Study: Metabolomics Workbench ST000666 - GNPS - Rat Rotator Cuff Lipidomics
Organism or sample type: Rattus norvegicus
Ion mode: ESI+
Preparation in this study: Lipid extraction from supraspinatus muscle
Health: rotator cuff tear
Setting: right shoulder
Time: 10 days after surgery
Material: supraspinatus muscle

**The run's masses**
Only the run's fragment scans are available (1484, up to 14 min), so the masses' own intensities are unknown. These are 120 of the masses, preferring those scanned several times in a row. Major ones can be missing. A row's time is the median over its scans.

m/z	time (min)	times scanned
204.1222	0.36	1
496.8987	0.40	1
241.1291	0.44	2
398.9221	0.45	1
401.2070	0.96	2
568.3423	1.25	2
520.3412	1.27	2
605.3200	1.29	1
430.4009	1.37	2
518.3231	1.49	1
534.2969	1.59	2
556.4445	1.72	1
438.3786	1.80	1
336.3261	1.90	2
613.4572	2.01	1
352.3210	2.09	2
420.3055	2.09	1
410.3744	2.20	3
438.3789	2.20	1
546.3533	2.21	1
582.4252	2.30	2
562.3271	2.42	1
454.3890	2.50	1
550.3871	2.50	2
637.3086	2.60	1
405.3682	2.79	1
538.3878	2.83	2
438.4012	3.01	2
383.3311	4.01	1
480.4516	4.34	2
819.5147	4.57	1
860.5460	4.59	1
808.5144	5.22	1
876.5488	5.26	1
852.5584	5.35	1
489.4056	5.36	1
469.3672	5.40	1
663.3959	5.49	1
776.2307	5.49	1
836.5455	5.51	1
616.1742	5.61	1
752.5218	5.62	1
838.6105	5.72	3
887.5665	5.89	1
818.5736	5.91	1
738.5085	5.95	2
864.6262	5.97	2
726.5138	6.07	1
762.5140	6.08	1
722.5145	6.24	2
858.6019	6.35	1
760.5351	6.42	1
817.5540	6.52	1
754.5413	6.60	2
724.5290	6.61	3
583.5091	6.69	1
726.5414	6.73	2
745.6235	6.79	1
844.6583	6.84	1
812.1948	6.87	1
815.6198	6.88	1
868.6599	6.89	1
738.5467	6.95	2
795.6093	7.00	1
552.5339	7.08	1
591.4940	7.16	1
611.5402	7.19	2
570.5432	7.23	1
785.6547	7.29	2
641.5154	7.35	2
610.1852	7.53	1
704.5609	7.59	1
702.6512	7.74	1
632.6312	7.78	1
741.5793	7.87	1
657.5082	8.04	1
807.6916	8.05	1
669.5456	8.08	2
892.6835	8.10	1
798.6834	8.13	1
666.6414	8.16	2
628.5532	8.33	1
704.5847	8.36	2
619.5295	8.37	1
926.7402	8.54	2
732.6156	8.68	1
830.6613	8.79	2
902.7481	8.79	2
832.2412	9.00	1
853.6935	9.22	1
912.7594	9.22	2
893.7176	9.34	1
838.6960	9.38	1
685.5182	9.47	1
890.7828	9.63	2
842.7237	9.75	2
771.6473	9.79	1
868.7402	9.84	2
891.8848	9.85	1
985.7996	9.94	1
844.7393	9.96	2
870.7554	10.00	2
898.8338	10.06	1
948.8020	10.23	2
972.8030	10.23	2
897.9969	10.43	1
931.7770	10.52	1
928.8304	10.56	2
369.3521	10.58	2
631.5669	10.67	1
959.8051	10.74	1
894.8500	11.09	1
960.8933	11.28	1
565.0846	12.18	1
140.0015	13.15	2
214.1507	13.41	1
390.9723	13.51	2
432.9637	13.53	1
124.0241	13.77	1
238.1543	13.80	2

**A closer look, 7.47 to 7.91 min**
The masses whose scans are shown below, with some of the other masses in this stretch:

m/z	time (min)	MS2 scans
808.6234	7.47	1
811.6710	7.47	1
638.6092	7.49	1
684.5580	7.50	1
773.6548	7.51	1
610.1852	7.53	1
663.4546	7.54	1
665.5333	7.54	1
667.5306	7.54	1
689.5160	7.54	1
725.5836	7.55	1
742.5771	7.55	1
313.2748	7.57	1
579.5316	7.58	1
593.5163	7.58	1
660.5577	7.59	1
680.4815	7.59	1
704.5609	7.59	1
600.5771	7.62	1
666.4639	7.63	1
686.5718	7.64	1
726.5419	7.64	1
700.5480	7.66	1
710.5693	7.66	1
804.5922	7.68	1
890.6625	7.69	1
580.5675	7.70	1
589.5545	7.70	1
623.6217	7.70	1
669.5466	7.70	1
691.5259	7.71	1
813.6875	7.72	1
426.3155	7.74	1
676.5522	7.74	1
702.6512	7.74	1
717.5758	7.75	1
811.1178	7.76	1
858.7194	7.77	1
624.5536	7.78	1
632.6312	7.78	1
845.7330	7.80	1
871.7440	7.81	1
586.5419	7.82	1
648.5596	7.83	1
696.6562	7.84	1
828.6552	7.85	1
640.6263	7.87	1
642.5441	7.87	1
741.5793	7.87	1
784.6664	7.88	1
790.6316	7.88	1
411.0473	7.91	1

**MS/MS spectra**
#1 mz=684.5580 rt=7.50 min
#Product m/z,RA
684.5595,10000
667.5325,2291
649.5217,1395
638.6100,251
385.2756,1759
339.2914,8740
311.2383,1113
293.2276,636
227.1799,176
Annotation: DG 18:1_22:6, C43H70O5, [M+NH4]+; diacylglycerol by its class-specific fragments.
Annotated peaks: 293.2276 = C22H29+ | 311.2383 = C22H31O+ | 339.2914 = C21H39O3+ | 385.2756 = C25H37O3+ | 649.5217 = C43H69O4+ | 667.5325 = C43H71O5+ | 684.5595 = C43H74NO5+ (precursor)

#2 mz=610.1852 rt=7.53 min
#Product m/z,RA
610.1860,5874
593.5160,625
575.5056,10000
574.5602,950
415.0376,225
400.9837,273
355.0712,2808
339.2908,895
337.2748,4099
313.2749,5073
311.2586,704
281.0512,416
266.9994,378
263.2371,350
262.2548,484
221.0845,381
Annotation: Reads as siloxane background ion. This scan alone may not settle the call. Estimated probability 0.93.

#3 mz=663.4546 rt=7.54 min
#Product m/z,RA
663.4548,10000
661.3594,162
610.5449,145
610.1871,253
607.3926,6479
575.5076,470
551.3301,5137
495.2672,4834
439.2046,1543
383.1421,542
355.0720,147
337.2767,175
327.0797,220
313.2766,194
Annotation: C42H63O4P, seen as [M+H]+. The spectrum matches Tris(2,4-di-tert-butylphenyl)phosphate, C(C)(C)(C)c1cc(C(C)(C)C)ccc1OP(=O)(Oc1ccc(C(C)(C)C)cc1C(C)(C)C)Oc1ccc(C(C)(C)C)cc1C(C)(C)C (MSI level 2).
Annotated peaks: 383.1421 = C22H24O4P+ | 439.2046 = C26H32O4P+ | 495.2672 = C30H40O4P+ | 551.3301 = C34H48O4P+ | 607.3926 = C38H56O4P+ | 663.4548 = C42H64O4P+ (precursor)

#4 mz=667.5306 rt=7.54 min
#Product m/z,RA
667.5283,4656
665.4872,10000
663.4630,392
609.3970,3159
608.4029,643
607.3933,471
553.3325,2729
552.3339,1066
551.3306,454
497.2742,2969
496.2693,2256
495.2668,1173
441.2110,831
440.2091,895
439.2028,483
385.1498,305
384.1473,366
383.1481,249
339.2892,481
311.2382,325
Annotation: Appears at about the same time as scan 1, and together they fit one molecule, C43H70O5, as [M+NH4]+ there and [M+H]+ here. That would make the ion C43H71O5+.

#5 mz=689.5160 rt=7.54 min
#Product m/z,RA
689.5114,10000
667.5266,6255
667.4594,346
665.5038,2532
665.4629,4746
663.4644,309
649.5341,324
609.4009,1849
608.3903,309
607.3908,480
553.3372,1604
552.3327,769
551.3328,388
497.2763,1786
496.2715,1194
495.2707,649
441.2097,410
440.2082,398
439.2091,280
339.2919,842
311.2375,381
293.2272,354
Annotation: Elutes with scan 1, and the two masses fit one molecule, C43H70O5, as [M+NH4]+ there and [M+Na]+ here. So this ion is probably C43H70NaO5+.

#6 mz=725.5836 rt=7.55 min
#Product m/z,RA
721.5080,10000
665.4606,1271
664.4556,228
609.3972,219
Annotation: Ion formula C45H77N2O5+; adduct and structure open. Another ion of the same compound would help confirm this. Much of the strong signal is not assigned to this ion.

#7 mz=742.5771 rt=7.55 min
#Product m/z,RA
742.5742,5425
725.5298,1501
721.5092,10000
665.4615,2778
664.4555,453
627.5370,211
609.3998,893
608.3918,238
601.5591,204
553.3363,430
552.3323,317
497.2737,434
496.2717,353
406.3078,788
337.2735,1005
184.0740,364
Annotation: Tentative composition C42H81NO7P+. Much of the strong signal is not assigned to this ion.

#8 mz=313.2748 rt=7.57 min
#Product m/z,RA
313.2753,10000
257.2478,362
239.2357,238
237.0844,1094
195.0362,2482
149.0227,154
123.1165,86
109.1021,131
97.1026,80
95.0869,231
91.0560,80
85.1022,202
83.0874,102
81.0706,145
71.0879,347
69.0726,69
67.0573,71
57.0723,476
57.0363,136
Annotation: Tentative composition C19H37O3+. Possibly formed in the source.

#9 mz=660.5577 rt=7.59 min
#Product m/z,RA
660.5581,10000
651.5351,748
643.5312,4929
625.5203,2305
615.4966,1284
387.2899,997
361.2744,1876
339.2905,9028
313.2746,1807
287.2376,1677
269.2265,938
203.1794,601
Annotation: DG 38:5, C41H70O5, [M+NH4]+; diacylglycerol by its class-specific fragments. Sum composition; the individual chains are not resolved.
Annotated peaks: 203.1794 = C15H23+ | 269.2265 = C20H29+ | 287.2376 = C20H31O+ | 313.2746 = C19H37O3+ | 339.2905 = C21H39O3+ | 361.2744 = C23H37O3+ | 387.2899 = C25H39O3+ | 625.5203 = C41H69O4+ | 643.5312 = C41H71O5+ | 660.5581 = C41H74NO5+ (precursor)

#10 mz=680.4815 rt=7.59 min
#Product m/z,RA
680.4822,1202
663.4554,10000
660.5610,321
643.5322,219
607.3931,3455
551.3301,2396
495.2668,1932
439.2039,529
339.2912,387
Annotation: Elutes with scan 3, and together they fit one molecule, C42H63O4P, as [M+H]+ there and [M+NH4]+ here. Likely Tris(2,4-di-tert-butylphenyl)phosphate, CC(C)(C)c1ccc(OP(=O)(Oc2ccc(C(C)(C)C)cc2C(C)(C)C)Oc2ccc(C(C)(C)C)cc2C(C)(C)C)c(C(C)(C)C)c1 (C42H63O4P, [M+NH4]+). Estimated probability 0.73. Class: Organic phosphoric acids and derivatives.
Annotated peaks: 439.2039 = C26H32O4P+ | 495.2668 = C30H40O4P+ | 551.3301 = C34H48O4P+ | 607.3931 = C38H56O4P+ | 663.4554 = C42H64O4P+ | 680.4822 = C42H67NO4P+ (precursor)
Ranked candidates for C42H63O4P [M+NH4]+: Tris(2,4-di-tert-butylphenyl)phosphate, CC(C)(C)c1ccc(OP(=O)(Oc2ccc(C(C)(C)C)cc2C(C)(C)C)Oc2ccc(C(C)(C)C)cc2C(C)(C)C)c(C(C)(C)C)c1, p=73% | tris(3,5-ditert-butylphenyl) phosphate, CC(C)(C)c1cc(OP(=O)(Oc2cc(C(C)(C)C)cc(C(C)(C)C)c2)Oc2cc(C(C)(C)C)cc(C(C)(C)C)c2)cc(C(C)(C)C)c1, p=4% | not listed, p=23%

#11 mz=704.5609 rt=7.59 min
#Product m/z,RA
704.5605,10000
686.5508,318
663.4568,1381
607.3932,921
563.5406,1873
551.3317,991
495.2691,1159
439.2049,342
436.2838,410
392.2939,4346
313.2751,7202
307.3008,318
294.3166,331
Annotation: Likely formula C39H78NO7P ([M+H]+, ion C39H79NO7P+). Estimated probability 0.97.
Annotated peaks: 294.3166 = C20H40N+ | 307.3008 = C21H39O+ | 313.2751 = C19H37O3+ | 392.2939 = C20H43NO4P+ | 436.2838 = C21H43NO6P+ | 563.5406 = C37H71O3+ | 686.5508 = C39H77NO6P+ | 704.5605 = C39H79NO7P+ (precursor)

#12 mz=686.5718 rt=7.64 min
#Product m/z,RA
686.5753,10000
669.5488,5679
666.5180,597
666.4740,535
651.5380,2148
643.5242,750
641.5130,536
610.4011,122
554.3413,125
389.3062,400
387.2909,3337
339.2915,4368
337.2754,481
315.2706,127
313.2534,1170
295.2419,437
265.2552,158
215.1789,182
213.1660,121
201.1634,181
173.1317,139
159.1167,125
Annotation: Level 3: DG 18:1_22:5 | C43H72O5 | [M+NH4]+.
Annotated peaks: 295.2419 = C22H31+ | 313.2534 = C22H33O+ | 337.2754 = C21H37O3+ | 339.2915 = C21H39O3+ | 387.2909 = C25H39O3+ | 389.3062 = C25H41O3+ | 641.5130 = C41H69O5+ | 651.5380 = C43H71O4+ | 669.5488 = C43H73O5+ | 686.5753 = C43H76NO5+ (precursor)

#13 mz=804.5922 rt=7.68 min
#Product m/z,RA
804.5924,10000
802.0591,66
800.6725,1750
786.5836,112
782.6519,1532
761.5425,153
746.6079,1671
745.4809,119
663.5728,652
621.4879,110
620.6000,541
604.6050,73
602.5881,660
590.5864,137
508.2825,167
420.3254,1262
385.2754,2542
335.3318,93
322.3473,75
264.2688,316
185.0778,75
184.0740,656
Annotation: Ion formula C47H83NO7P+; adduct and structure open. Estimated probability 0.96.
Annotated peaks: 184.0740 = C5H15NO4P+ | 264.2688 = C18H34N+ | 385.2754 = C25H37O3+ | 508.2825 = C27H43NO6P+ | 590.5864 = C39H76NO2+ | 602.5881 = C40H76NO2+ | 620.6000 = C40H78NO3+ | 663.5728 = C45H75O3+ | 786.5836 = C47H81NO6P+ | 804.5924 = C47H83NO7P+ (precursor)

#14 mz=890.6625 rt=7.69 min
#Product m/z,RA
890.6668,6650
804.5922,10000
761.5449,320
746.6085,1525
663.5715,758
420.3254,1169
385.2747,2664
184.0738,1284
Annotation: A weak lead: PC 44:6, C52H92NO8P, [M+H]+. This scan alone may not settle the call. Estimated probability 0.68.
Annotated peaks: 184.0738 = C5H15NO4P+ | 385.2747 = C25H37O3+ | 804.5922 = C47H83NO7P+ | 890.6668 = C52H93NO8P+ (precursor)

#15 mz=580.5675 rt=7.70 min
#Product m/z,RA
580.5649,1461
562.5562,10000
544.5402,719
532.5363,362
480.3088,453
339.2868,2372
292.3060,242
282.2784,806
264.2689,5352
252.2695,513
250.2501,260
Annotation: Lipid: Cer 18:1;O2/19:0 (C37H73NO3, [M+H]+).
Annotated peaks: 252.2695 = C17H34N+ | 264.2689 = C18H34N+ | 562.5562 = C37H72NO2+ | 580.5649 = C37H74NO3+ (precursor)

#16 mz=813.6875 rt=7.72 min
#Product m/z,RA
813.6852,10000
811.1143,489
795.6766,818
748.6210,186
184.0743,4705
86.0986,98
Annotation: sphingomyelin; SM 42:2;O2; C47H93N2O6P; [M+H]+.
Annotated peaks: 184.0743 = C5H15NO4P+ | 795.6766 = C47H92N2O5P+ | 813.6852 = C47H94N2O6P+ (precursor)

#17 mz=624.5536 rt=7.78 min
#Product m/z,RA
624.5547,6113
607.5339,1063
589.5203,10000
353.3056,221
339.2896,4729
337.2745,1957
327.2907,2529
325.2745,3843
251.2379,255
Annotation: Level 3: DG 35:2 | C38H70O5 | [M+NH4]+.
Annotated peaks: 325.2745 = C20H37O3+ | 327.2907 = C20H39O3+ | 337.2745 = C21H37O3+ | 339.2896 = C21H39O3+ | 589.5203 = C38H69O4+ | 607.5339 = C38H71O5+ | 624.5547 = C38H74NO5+ (precursor)

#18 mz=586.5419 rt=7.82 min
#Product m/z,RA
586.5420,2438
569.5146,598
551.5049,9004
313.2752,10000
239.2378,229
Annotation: [M+NH4]+ of DG 16:0_16:0, C35H68O5 (rule-based lipid annotation). Branching and the place of the chain on the backbone are not determined.
Annotated peaks: 313.2752 = C19H37O3+ | 551.5049 = C35H67O4+ | 569.5146 = C35H69O5+ | 586.5420 = C35H72NO5+ (precursor)

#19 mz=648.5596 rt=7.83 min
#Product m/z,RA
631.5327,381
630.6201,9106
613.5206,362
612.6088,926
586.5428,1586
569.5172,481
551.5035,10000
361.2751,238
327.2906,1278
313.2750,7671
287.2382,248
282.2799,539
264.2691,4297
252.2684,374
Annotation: Tentative composition C40H74NO5+. Estimated probability 0.79.
Annotated peaks: 264.2691 = C18H34N+ | 282.2799 = C18H36NO+ | 313.2750 = C19H37O3+ | 327.2906 = C20H39O3+ | 551.5035 = C35H67O4+ | 569.5172 = C35H69O5+

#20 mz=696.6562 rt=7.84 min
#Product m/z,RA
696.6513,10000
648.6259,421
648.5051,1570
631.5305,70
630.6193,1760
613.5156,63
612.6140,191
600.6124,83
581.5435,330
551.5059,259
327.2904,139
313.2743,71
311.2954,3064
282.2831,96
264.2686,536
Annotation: Reads as inorganic or metal-containing ion. Estimated probability 0.65.

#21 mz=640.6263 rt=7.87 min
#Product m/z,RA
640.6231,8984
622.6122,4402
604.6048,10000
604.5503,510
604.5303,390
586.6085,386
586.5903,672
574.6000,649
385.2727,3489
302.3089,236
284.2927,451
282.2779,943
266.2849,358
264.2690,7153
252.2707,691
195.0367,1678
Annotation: Likely formula C40H81NO4 ([M+H]+, ion C40H82NO4+). Estimated probability 0.94.
Annotated peaks: 264.2690 = C18H34N+ | 604.6048 = C40H78NO2+ | 622.6122 = C40H80NO3+ | 640.6231 = C40H82NO4+ (precursor)

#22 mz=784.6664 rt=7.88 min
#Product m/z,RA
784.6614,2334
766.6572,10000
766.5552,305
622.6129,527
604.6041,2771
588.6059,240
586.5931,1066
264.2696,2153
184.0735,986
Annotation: Likely formula C46H89NO8 ([M+H]+, ion C46H90NO8+). Estimated probability 1.00.
Annotated peaks: 264.2696 = C18H34N+ | 586.5931 = C40H76NO+ | 604.6041 = C40H78NO2+ | 622.6129 = C40H80NO3+ | 766.6572 = C46H88NO7+ | 784.6614 = C46H90NO8+ (precursor)

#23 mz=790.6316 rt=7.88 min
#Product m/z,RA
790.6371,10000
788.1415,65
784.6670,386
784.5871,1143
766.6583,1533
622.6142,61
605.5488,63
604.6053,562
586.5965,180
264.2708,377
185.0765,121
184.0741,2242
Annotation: Fragments are those of a phosphatidylcholine. Mass fits PC 36:0, C44H88NO8P, as [M+H]+.
Annotated peaks: 184.0741 = C5H15NO4P+ | 586.5965 = C40H76NO+ | 604.6053 = C40H78NO2+ | 790.6371 = C44H89NO8P+ (precursor)

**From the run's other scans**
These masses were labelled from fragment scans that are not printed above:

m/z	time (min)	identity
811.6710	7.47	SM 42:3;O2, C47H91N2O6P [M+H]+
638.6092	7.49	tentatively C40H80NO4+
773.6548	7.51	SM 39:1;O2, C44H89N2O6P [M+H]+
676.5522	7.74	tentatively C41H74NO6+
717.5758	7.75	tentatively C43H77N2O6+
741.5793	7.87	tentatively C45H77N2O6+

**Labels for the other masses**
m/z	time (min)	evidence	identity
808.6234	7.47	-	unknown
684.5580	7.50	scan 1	DG 18:1_22:6, C43H70O5 [M+NH4]+
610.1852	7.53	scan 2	probably a siloxane background ion
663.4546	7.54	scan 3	putatively Tris(2,4-di-tert-butylphenyl)phosphate, C42H63O4P [M+H]+, usually a lab contaminant
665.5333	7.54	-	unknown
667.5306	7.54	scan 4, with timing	probably [M+H]+ of the molecule that gives 684.5580 (DG 18:1_22:6)
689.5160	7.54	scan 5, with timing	probably [M+Na]+ of the molecule that gives 684.5580 (DG 18:1_22:6)
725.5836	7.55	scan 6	probably C45H77N2O5+ (the spectrum may be mixed)
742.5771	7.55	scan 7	tentatively C42H81NO7P+ (the spectrum may be mixed)
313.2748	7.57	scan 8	tentatively C19H37O3+
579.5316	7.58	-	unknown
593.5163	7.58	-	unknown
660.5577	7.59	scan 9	DG 38:5, C41H70O5 [M+NH4]+
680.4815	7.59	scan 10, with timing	probably [M+NH4]+ of the molecule that gives 663.4546 (putatively Tris(2,4-di-tert-butylphenyl)phosphate), usually a lab contaminant
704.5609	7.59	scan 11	probably C39H78NO7P [M+H]+
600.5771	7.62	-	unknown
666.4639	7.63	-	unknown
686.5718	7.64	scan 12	DG 18:1_22:5, C43H72O5 [M+NH4]+
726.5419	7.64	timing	probably [M+Na]+ of the molecule that gives 704.5609 (C39H78NO7P)
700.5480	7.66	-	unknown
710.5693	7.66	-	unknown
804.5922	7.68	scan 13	C47H83NO7P+
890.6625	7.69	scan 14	tentatively PC 44:6, C52H92NO8P [M+H]+
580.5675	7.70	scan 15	Cer 18:1;O2/19:0, C37H73NO3 [M+H]+
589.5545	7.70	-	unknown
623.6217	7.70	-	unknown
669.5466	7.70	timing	probably [M+H]+ of the molecule that gives 686.5718 (DG 18:1_22:5)
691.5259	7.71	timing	probably [M+Na]+ of the molecule that gives 686.5718 (DG 18:1_22:5)
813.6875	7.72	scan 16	SM 42:2;O2, C47H93N2O6P [M+H]+
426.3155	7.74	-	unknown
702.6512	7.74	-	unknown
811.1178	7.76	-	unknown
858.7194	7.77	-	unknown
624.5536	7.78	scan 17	DG 35:2, C38H70O5 [M+NH4]+
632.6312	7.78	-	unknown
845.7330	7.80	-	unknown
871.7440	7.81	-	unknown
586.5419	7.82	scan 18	DG 16:0_16:0, C35H68O5 [M+NH4]+
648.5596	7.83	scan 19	tentatively C40H74NO5+
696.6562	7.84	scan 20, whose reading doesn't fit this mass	unknown
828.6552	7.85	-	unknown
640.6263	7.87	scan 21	probably C40H81NO4 [M+H]+
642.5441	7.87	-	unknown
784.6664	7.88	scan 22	probably C46H89NO8 [M+H]+
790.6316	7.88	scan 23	PC 36:0, C44H88NO8P [M+H]+
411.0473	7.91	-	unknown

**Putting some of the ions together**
- At 7.50 min, 3 masses probably come from one molecule, DG 18:1_22:6 (C43H70O5): 684.5580 [M+NH4]+, 667.5306 [M+H]+ and 689.5160 [M+Na]+.
- At 7.54 min, 2 masses probably come from one molecule, putatively Tris(2,4-di-tert-butylphenyl)phosphate (C42H63O4P), usually a lab contaminant: 663.4546 [M+H]+ and 680.4815 [M+NH4]+.
- At 7.59 min, 2 masses probably come from one molecule, C39H78NO7P: 704.5609 [M+H]+ and 726.5419 [M+Na]+.
- At 7.64 min, 3 masses probably come from one molecule, DG 18:1_22:5 (C43H72O5): 686.5718 [M+NH4]+, 669.5466 [M+H]+ and 691.5259 [M+Na]+.